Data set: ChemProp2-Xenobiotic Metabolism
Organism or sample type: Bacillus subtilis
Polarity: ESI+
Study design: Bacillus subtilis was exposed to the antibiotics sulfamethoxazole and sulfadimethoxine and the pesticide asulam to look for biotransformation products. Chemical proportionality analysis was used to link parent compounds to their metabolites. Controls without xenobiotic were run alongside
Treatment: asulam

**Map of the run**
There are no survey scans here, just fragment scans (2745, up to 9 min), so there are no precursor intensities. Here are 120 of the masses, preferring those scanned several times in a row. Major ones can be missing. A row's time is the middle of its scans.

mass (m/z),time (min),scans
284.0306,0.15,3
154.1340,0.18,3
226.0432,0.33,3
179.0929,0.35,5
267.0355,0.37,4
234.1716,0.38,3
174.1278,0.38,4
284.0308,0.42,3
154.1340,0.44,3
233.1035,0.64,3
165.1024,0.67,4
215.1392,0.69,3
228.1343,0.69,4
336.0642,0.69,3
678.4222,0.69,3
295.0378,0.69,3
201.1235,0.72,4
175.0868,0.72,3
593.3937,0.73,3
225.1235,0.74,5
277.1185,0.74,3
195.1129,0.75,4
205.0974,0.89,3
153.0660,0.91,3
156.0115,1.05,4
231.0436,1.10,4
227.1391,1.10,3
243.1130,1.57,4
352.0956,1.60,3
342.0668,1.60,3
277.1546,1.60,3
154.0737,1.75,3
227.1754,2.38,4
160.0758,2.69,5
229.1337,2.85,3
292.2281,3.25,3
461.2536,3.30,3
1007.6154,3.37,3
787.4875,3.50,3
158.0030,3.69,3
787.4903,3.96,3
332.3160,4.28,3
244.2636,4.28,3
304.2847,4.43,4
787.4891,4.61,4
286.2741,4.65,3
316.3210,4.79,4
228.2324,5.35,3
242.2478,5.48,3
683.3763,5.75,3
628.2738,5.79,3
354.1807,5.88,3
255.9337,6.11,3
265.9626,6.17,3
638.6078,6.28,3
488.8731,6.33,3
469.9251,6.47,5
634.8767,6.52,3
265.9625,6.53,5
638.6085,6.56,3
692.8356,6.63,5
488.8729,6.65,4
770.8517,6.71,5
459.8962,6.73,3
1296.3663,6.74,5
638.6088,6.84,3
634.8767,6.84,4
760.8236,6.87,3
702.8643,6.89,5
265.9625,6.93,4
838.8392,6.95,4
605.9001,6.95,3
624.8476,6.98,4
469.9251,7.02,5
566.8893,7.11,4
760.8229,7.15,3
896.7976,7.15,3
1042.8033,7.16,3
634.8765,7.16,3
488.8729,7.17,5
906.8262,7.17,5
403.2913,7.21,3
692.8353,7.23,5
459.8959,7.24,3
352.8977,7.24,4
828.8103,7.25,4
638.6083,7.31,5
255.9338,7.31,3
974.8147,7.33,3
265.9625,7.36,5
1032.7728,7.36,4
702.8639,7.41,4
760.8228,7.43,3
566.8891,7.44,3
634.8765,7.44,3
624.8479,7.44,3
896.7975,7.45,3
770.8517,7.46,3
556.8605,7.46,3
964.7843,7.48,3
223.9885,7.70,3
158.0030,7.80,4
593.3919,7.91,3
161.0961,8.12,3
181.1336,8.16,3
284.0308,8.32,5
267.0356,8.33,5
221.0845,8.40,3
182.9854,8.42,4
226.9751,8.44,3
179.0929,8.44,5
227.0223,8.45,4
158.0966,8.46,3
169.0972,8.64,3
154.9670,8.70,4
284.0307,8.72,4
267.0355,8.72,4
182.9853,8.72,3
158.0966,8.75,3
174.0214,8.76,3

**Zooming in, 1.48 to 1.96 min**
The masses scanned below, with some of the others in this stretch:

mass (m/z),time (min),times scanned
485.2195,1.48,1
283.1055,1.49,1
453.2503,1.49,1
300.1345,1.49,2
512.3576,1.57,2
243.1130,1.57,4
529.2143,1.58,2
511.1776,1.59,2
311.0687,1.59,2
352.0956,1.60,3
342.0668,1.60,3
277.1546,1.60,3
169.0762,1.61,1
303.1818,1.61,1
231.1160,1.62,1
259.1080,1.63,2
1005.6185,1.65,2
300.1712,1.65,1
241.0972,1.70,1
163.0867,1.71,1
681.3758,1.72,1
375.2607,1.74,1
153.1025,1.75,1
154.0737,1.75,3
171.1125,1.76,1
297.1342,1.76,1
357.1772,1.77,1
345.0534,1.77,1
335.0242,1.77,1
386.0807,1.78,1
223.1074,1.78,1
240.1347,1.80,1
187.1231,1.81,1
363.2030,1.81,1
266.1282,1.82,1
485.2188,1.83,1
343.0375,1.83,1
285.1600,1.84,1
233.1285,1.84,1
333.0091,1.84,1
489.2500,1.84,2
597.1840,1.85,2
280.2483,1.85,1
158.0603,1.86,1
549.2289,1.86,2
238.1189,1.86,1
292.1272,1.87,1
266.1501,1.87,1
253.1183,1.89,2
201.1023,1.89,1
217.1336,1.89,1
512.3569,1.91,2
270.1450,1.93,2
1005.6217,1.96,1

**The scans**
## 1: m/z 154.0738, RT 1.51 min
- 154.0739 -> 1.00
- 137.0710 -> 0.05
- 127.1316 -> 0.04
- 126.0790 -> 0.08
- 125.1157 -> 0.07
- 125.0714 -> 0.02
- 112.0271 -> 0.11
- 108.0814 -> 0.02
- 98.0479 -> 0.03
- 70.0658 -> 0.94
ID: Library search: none. No formula scored well. Losses from the precursor: C3H6 to 112.0271. Small ions: 137.0710 C7H9N2O+.

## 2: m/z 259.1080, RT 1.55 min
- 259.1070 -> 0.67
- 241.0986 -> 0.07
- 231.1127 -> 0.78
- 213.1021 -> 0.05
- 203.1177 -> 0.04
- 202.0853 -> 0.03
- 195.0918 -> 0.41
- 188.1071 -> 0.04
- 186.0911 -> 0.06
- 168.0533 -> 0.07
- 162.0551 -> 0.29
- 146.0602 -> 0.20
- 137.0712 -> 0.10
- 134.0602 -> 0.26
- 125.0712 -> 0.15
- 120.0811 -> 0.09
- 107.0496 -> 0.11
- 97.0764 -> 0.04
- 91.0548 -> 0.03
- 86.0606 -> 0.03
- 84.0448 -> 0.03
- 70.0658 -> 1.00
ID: C14H15N2O3+; most likely C14H14N2O3 as [M+H]+. No structure assigned. Estimated probability 0.79.
Possible structures for C14H14N2O3 [M+H]+ (probability):
  O=C1NC(=Cc2ccc(O)cc2)C(=O)N2CCCC12 (in silico) (13%)
  O=C1C(=Cc2ccccc2)NC(=O)C2(O)CCCN12 (3%)
  none of these (84%)
Annotated peaks:
  70.0658: C4H8N+
  107.0496: C7H7O+
  120.0811: C8H10N+
  125.0712: C6H9N2O+
  134.0602: C8H8NO+
  137.0712: C7H9N2O+
  146.0602: C9H8NO+
  162.0551: C9H8NO2+ loss of C5H7NO
  186.0911: C12H12NO+ loss of C2H3NO2
  195.0918: C13H11N2+ loss of CH2O2 + H2O
  203.1177: C12H15N2O+ loss of C2O2
  213.1021: C13H13N2O+ loss of CH2O2
  231.1127: C13H15N2O2+ loss of CO
  259.1070: precursor

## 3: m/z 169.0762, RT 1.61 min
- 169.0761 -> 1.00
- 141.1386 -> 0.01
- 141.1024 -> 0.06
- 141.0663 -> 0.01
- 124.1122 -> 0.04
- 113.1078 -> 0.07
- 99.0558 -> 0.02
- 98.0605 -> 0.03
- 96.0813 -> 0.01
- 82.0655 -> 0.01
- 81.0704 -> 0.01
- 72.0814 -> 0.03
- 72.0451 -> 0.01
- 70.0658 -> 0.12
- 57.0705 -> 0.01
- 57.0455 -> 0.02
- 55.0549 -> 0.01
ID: Tentative composition C11H9N2+. The call may need more than this one scan.

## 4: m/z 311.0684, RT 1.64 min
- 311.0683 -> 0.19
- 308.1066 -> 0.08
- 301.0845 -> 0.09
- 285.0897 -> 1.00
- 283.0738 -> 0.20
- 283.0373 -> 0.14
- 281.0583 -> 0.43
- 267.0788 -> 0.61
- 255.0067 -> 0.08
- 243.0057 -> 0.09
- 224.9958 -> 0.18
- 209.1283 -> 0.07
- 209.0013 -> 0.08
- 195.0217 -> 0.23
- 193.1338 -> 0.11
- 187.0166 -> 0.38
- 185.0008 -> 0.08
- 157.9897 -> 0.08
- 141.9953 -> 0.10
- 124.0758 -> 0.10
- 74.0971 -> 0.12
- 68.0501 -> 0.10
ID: Probably not a sample metabolite as such: iron adduct ion, FeC12H19N2O4+. Estimated probability 0.77.

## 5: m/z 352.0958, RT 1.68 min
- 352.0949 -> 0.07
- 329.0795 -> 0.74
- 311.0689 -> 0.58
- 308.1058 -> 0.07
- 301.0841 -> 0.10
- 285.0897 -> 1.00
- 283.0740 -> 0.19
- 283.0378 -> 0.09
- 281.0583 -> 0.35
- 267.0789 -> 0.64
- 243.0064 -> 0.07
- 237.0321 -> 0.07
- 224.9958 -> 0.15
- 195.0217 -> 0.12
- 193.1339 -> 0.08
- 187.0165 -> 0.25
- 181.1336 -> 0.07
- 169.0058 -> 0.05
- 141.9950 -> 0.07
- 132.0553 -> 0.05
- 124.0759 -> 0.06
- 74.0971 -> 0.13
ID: Probably not a sample metabolite as such: iron adduct ion, FeC14H22N3O4+. Estimated probability 0.89.

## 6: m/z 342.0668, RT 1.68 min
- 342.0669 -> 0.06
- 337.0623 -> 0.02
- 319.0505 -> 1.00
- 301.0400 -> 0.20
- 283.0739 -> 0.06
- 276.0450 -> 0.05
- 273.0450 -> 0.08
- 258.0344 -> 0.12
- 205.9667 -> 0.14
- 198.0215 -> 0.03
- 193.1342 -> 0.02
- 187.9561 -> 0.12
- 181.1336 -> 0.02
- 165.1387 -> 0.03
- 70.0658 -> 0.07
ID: Likely metal adduct ion. Estimated probability 0.69.

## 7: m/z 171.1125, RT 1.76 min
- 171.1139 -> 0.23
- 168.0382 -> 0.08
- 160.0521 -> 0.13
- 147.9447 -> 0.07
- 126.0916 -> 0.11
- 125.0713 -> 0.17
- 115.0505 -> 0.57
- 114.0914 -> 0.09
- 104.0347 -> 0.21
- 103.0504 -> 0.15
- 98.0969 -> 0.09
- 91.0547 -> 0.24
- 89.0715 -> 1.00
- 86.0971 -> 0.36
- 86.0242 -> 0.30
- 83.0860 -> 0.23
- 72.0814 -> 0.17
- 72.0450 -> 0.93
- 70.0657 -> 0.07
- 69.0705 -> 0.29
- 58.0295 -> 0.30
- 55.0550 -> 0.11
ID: C8H15N2O2+; most likely C8H14N2O2 as [M+H]+. No structure assigned. Estimated probability 0.80.
Annotated peaks:
  55.0550: C4H7+
  58.0295: C2H4NO+
  69.0705: C5H9+
  70.0657: C4H8N+
  72.0450: C3H6NO+ loss of C5H9NO
  72.0814: C4H10N+ loss of C4H5NO2
  83.0860: C6H11+ loss of C2H4N2O2
  86.0242: C3H4NO2+ loss of C5H11N
  86.0971: C5H12N+ loss of C3H3NO2
  89.0715: C3H9N2O+ loss of C5H6O
  91.0547: C7H7+
  98.0969: C6H12N+ loss of C2H3NO2
  103.0504: C3H7N2O2+ loss of C5H8
  114.0914: C6H12NO+ loss of C2H3NO
  115.0505: C4H7N2O2+ loss of C4H8
  125.0713: C6H9N2O+ loss of C2H6O
  126.0916: C7H12NO+ loss of CH3NO
  171.1139: precursor

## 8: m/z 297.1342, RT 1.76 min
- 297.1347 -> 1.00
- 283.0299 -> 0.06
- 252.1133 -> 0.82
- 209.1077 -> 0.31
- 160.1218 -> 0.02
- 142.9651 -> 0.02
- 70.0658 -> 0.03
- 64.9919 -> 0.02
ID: Tentative composition C16H17N4O2+. Estimated probability 0.67.
Annotated peaks:
  209.1077: C14H13N2+ loss of C2H4N2O2
  252.1133: C15H14N3O+ loss of CH3NO
  297.1347: precursor

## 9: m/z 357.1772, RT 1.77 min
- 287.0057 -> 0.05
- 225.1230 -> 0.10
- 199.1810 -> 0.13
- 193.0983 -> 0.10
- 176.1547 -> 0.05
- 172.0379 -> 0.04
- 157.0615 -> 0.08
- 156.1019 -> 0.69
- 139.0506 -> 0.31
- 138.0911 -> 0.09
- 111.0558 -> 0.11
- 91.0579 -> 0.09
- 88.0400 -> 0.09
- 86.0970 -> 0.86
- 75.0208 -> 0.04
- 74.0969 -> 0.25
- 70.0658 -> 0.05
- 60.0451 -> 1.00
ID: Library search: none. No formula scored well. Small ions: 157.0615 C6H9N2O3+, 156.1019 C8H14NO2+, 139.0506 C6H7N2O2+, 138.0911 C8H12NO+, 111.0558 C5H7N2O+, 86.0970 C5H12N+, 74.0969 C4H12N+. Possible markers: 86.0970 (leucine or isoleucine immonium).

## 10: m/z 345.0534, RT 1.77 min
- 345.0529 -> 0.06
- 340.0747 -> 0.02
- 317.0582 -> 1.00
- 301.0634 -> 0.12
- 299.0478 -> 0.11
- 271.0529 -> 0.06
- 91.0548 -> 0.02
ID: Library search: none. No formula scored well. Losses from the precursor: CO to 317.0582, CO2 to 301.0634, CH2O2 to 299.0478.

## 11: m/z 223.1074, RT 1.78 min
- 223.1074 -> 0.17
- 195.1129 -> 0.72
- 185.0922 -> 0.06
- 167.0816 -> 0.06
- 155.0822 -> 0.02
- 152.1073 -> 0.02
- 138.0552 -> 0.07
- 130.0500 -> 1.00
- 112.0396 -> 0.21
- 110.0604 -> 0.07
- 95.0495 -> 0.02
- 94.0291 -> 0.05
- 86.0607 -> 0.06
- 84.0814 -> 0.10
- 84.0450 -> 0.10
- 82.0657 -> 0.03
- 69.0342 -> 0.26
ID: Tentative composition C11H15N2O3+. Estimated probability 0.72.
Annotated peaks:
  69.0342: C4H5O+
  84.0450: C4H6NO+
  84.0814: C5H10N+
  86.0607: C4H8NO+
  94.0291: C5H4NO+
  110.0604: C6H8NO+
  112.0396: C5H6NO2+
  130.0500: C5H8NO3+ loss of C6H7N
  138.0552: C7H8NO2+ loss of C4H7NO
  167.0816: C8H11N2O2+ loss of C3H4O
  185.0922: C8H13N2O3+ loss of C3H2
  195.1129: C10H15N2O2+ loss of CO
  223.1074: precursor

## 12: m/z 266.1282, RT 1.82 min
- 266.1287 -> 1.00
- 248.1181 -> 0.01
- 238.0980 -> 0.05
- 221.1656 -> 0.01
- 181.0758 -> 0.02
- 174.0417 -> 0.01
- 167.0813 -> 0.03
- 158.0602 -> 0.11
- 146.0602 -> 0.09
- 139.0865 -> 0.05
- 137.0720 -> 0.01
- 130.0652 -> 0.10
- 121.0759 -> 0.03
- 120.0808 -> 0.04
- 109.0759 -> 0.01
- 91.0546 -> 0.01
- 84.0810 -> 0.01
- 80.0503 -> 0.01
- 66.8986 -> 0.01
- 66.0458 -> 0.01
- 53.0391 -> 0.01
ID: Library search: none. Candidate ion formulas, none certain: C16H16N3O+ 0.60. Top candidate: [M+H]+ of C16H15N3O. Assuming C16H16N3O+: fragments: 248.1181 C16H14N3+, 238.0980 C14H12N3O+, 181.0758 C12H9N2+, 158.0602 C10H8NO+, 146.0602 C9H8NO+, 139.0865 C7H11N2O+, 137.0720 C7H9N2O+, 130.0652 C9H8N+, 121.0759 C7H9N2+, 120.0808 C8H10N+, 109.0759 C6H9N2+, 91.0546 C7H7+, 84.0810 C5H10N+, 80.0503 C5H6N+, 53.0391 C4H5+. Losses from the precursor: H2O to 248.1181, C2H4 to 238.0980.

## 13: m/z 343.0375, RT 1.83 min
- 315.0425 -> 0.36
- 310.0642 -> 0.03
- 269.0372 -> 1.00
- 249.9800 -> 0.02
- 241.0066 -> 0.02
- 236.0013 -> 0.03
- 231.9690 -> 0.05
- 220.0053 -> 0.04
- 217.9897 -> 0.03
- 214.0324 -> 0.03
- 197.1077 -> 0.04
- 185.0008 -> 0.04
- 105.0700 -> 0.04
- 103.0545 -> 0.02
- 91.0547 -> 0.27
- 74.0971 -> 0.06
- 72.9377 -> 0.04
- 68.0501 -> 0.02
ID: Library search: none. No formula scored well. Losses from the precursor: CO to 315.0425, C2H2O3 to 269.0372. Small ions: 91.0547 C7H7+. Possible markers: 91.0547 (benzyl or tropylium).

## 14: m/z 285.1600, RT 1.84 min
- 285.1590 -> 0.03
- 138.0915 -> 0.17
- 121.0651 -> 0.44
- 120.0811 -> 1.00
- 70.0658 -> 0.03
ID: Tentatively 2-amino-N-[2-(4-hydroxyphenyl)ethyl]-3-phenylpropanamide, NC(Cc1ccccc1)C(=O)NCCc1ccc(O)cc1 (C17H20N2O2, [M+H]+). Estimated probability 0.63. Likely class: Carboxylic acids and derivatives.
Possible structures for C17H20N2O2 [M+H]+ (probability):
  2-amino-N-[2-(4-hydroxyphenyl)ethyl]-3-phenylpropanamide, NC(Cc1ccccc1)C(=O)NCCc1ccc(O)cc1 (63%)
  none of these (37%)
Annotated peaks:
  120.0811: C8H10N+
  121.0651: C8H9O+
  138.0915: C8H12NO+
  285.1590: precursor

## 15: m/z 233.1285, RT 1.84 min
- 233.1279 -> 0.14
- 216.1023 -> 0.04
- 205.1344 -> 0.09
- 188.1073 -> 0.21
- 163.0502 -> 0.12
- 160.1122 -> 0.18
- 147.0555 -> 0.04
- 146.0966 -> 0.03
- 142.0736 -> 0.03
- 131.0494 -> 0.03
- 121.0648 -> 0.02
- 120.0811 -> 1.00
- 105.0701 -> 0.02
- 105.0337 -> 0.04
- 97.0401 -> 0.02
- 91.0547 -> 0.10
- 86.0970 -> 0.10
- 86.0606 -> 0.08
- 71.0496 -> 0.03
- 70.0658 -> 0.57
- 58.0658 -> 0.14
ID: C13H17N2O2+; most likely C13H16N2O2 as [M+H]+. No structure assigned. Estimated probability 0.86. Likely class: Carboxylic acids and derivatives.
Possible structures for C13H16N2O2 [M+H]+ (probability):
  3-benzyl-6-ethylpiperazine-2,5-dione, CCC1NC(=O)C(Cc2ccccc2)NC1=O (30%)
  6-benzyl-3,3-dimethylpiperazine-2,5-dione, CC1(C)NC(=O)C(Cc2ccccc2)NC1=O (6%)
  6-ethyl-3-methyl-3-phenylpiperazine-2,5-dione, CCC1NC(=O)C(C)(c2ccccc2)NC1=O (3%)
  none of these (61%)
Annotated peaks:
  58.0658: C3H8N+
  70.0658: C4H8N+
  86.0606: C4H8NO+
  86.0970: C5H12N+
  91.0547: C7H7+
  120.0811: C8H10N+
  147.0555: C8H7N2O+ loss of C5H10O
  160.1122: C11H14N+ loss of C2H3NO2
  163.0502: C8H7N2O2+ loss of C5H10
  188.1073: C12H14NO+ loss of CH3NO
  205.1344: C12H17N2O+ loss of CO
  216.1023: C13H14NO2+ loss of NH3
  233.1279: precursor

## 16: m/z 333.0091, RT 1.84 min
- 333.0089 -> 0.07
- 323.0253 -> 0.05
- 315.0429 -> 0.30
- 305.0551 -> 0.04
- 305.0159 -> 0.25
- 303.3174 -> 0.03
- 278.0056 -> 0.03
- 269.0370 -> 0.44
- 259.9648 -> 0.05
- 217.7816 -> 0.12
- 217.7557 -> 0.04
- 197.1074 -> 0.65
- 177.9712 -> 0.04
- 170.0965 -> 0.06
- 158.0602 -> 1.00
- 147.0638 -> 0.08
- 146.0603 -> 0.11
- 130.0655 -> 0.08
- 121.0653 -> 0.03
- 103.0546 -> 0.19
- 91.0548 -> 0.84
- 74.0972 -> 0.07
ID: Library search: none. No formula scored well. Small ions: 130.0655 C9H8N+, 103.0546 C8H7+, 91.0548 C7H7+. Possible markers: 91.0548 (benzyl or tropylium).

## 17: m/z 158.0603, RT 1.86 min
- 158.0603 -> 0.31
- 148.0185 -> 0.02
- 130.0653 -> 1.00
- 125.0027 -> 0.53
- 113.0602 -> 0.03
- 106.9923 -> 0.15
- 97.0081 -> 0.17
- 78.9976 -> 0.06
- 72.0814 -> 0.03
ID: Tentatively Indole-3-acetic acid, O=C(O)Cc1c[nH]c2ccccc12 (C10H9NO2, [M+H-H2O]+). Estimated probability 0.59. Likely class: Indoles and derivatives.
Possible structures for C10H9NO2 [M+H-H2O]+ (probability):
  Indole-3-acetic acid, O=C(O)Cc1c[nH]c2ccccc12 (59%)
  none of these (41%)
Annotated peaks:
  130.0653: C9H8N+ loss of CO
  158.0603: precursor

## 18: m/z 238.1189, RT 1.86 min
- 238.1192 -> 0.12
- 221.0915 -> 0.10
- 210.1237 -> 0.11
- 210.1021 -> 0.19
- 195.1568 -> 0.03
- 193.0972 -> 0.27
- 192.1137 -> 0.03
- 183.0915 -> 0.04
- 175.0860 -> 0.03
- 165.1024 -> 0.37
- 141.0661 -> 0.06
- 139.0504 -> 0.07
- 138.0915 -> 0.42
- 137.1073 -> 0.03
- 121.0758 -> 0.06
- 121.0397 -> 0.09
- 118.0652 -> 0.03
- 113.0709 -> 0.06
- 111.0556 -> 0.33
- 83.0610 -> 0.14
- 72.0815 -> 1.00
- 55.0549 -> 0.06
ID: C11H16N3O3+; most likely C11H15N3O3 as [M+H]+. No structure assigned. Estimated probability 0.76.
Annotated peaks:
  55.0549: C4H7+
  72.0815: C4H10N+
  83.0610: C4H7N2+
  111.0556: C5H7N2O+
  113.0709: C5H9N2O+
  121.0397: C6H5N2O+
  121.0758: C7H9N2+
  138.0915: C8H12NO+
  139.0504: C6H7N2O2+ loss of C5H9NO
  141.0661: C6H9N2O2+ loss of C5H7NO
  165.1024: C9H13N2O+ loss of C2H3NO2
  193.0972: C10H13N2O2+ loss of CH3NO
  210.1237: C10H16N3O2+ loss of CO
  221.0915: C11H13N2O3+ loss of NH3
  238.1192: precursor

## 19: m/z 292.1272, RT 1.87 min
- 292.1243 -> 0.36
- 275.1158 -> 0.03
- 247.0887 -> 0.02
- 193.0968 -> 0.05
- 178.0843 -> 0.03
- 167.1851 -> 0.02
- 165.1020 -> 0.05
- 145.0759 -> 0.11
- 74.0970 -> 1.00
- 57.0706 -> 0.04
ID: Tentative composition C12H19N3NaO4+. This ion alone may not settle the call. Estimated probability 0.84.
Annotated peaks:
  57.0706: C4H9+
  74.0970: C4H12N+
  145.0759: C9H9N2+
  165.1020: C9H13N2O+
  193.0968: C10H13N2O2+ loss of C2H6NNaO2
  292.1243: precursor

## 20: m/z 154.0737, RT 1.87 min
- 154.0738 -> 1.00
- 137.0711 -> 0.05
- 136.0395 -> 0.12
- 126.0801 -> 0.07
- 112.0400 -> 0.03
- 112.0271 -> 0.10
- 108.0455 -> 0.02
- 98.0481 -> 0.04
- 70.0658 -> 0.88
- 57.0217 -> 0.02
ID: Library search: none. No formula scored well. Losses from the precursor: C3H6 to 112.0271. Small ions: 137.0711 C7H9N2O+.

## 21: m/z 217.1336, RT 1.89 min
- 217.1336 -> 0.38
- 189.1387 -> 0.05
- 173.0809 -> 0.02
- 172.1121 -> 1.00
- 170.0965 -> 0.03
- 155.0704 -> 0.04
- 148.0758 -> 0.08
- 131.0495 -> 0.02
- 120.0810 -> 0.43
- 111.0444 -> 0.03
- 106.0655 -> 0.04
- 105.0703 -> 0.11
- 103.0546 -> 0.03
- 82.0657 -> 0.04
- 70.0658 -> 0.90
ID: C13H17N2O+; most likely C13H16N2O as [M+H]+. No structure assigned. Estimated probability 0.76.
Annotated peaks:
  70.0658: C4H8N+
  82.0657: C5H8N+
  105.0703: C8H9+
  120.0810: C8H10N+ loss of C5H7NO
  148.0758: C9H10NO+ loss of C4H7N
  172.1121: C12H14N+ loss of CH3NO
  189.1387: C12H17N2+ loss of CO
  217.1336: precursor

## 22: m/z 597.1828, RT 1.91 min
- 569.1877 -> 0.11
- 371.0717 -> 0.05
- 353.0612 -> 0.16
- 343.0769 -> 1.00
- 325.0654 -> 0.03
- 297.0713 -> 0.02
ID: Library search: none. Candidate ion formulas, none certain: C28H29N4O11+ 0.12. Losses from the precursor: CO to 569.1877.

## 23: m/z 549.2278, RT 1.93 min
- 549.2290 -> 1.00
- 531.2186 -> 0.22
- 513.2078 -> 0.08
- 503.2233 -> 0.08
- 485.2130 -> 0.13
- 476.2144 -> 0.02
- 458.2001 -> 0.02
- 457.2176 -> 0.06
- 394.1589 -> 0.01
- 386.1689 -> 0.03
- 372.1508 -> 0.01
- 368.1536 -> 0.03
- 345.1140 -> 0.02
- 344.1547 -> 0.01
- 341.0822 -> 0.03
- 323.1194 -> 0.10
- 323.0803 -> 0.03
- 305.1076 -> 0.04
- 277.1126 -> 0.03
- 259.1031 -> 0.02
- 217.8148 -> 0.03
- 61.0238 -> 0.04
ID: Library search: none. Candidate ion formulas, none certain: C27H35ClFN4O5+ 0.16. Losses from the precursor: H2O to 531.2186, 2 H2O to 513.2078, CH2O2 to 503.2233, CH2O2 + H2O to 485.2130.

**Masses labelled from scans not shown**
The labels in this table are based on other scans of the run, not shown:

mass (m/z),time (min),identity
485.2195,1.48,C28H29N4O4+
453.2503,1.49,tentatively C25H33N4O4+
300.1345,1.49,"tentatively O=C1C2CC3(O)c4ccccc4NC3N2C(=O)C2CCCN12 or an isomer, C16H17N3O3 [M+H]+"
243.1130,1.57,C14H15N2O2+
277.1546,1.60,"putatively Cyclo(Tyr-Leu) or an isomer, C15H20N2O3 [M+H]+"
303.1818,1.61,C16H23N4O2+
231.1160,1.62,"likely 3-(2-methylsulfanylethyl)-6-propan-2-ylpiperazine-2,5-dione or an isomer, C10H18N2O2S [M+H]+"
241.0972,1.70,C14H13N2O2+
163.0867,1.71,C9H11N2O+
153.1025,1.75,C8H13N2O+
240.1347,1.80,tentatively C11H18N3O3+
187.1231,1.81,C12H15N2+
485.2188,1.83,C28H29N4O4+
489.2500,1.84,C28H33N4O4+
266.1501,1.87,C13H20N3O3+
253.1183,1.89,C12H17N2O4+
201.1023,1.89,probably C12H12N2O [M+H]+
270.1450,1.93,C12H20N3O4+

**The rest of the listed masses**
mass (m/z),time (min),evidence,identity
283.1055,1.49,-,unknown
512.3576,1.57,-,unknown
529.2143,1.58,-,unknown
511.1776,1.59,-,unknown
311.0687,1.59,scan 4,probably an iron adduct ion
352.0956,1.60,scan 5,probably an iron adduct ion
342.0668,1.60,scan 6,probably a metal adduct ion
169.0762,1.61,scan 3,tentatively C11H9N2+
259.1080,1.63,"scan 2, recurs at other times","probably C14H14N2O3 [M+H]+ (perhaps background, or a peak's tail)"
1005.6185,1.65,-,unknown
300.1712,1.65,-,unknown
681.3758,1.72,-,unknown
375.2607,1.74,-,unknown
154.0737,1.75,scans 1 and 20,unknown
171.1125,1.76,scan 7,probably C8H14N2O2 [M+H]+
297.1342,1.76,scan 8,tentatively C16H17N4O2+
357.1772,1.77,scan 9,unknown
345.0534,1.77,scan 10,unknown
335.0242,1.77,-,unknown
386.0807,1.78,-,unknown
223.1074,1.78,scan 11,tentatively C11H15N2O3+
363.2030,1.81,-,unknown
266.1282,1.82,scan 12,unknown
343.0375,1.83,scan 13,unknown
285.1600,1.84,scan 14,"tentatively 2-amino-N-[2-(4-hydroxyphenyl)ethyl]-3-phenylpropanamide, C17H20N2O2 [M+H]+"
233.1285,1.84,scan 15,probably C13H16N2O2 [M+H]+
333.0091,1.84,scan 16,unknown
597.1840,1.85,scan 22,unknown
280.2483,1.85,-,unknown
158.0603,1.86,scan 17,"tentatively Indole-3-acetic acid, C10H9NO2 [M+H-H2O]+"
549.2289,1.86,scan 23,unknown
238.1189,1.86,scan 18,probably C11H15N3O3 [M+H]+
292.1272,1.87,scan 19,tentatively C12H19N3NaO4+
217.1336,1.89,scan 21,probably C13H16N2O [M+H]+
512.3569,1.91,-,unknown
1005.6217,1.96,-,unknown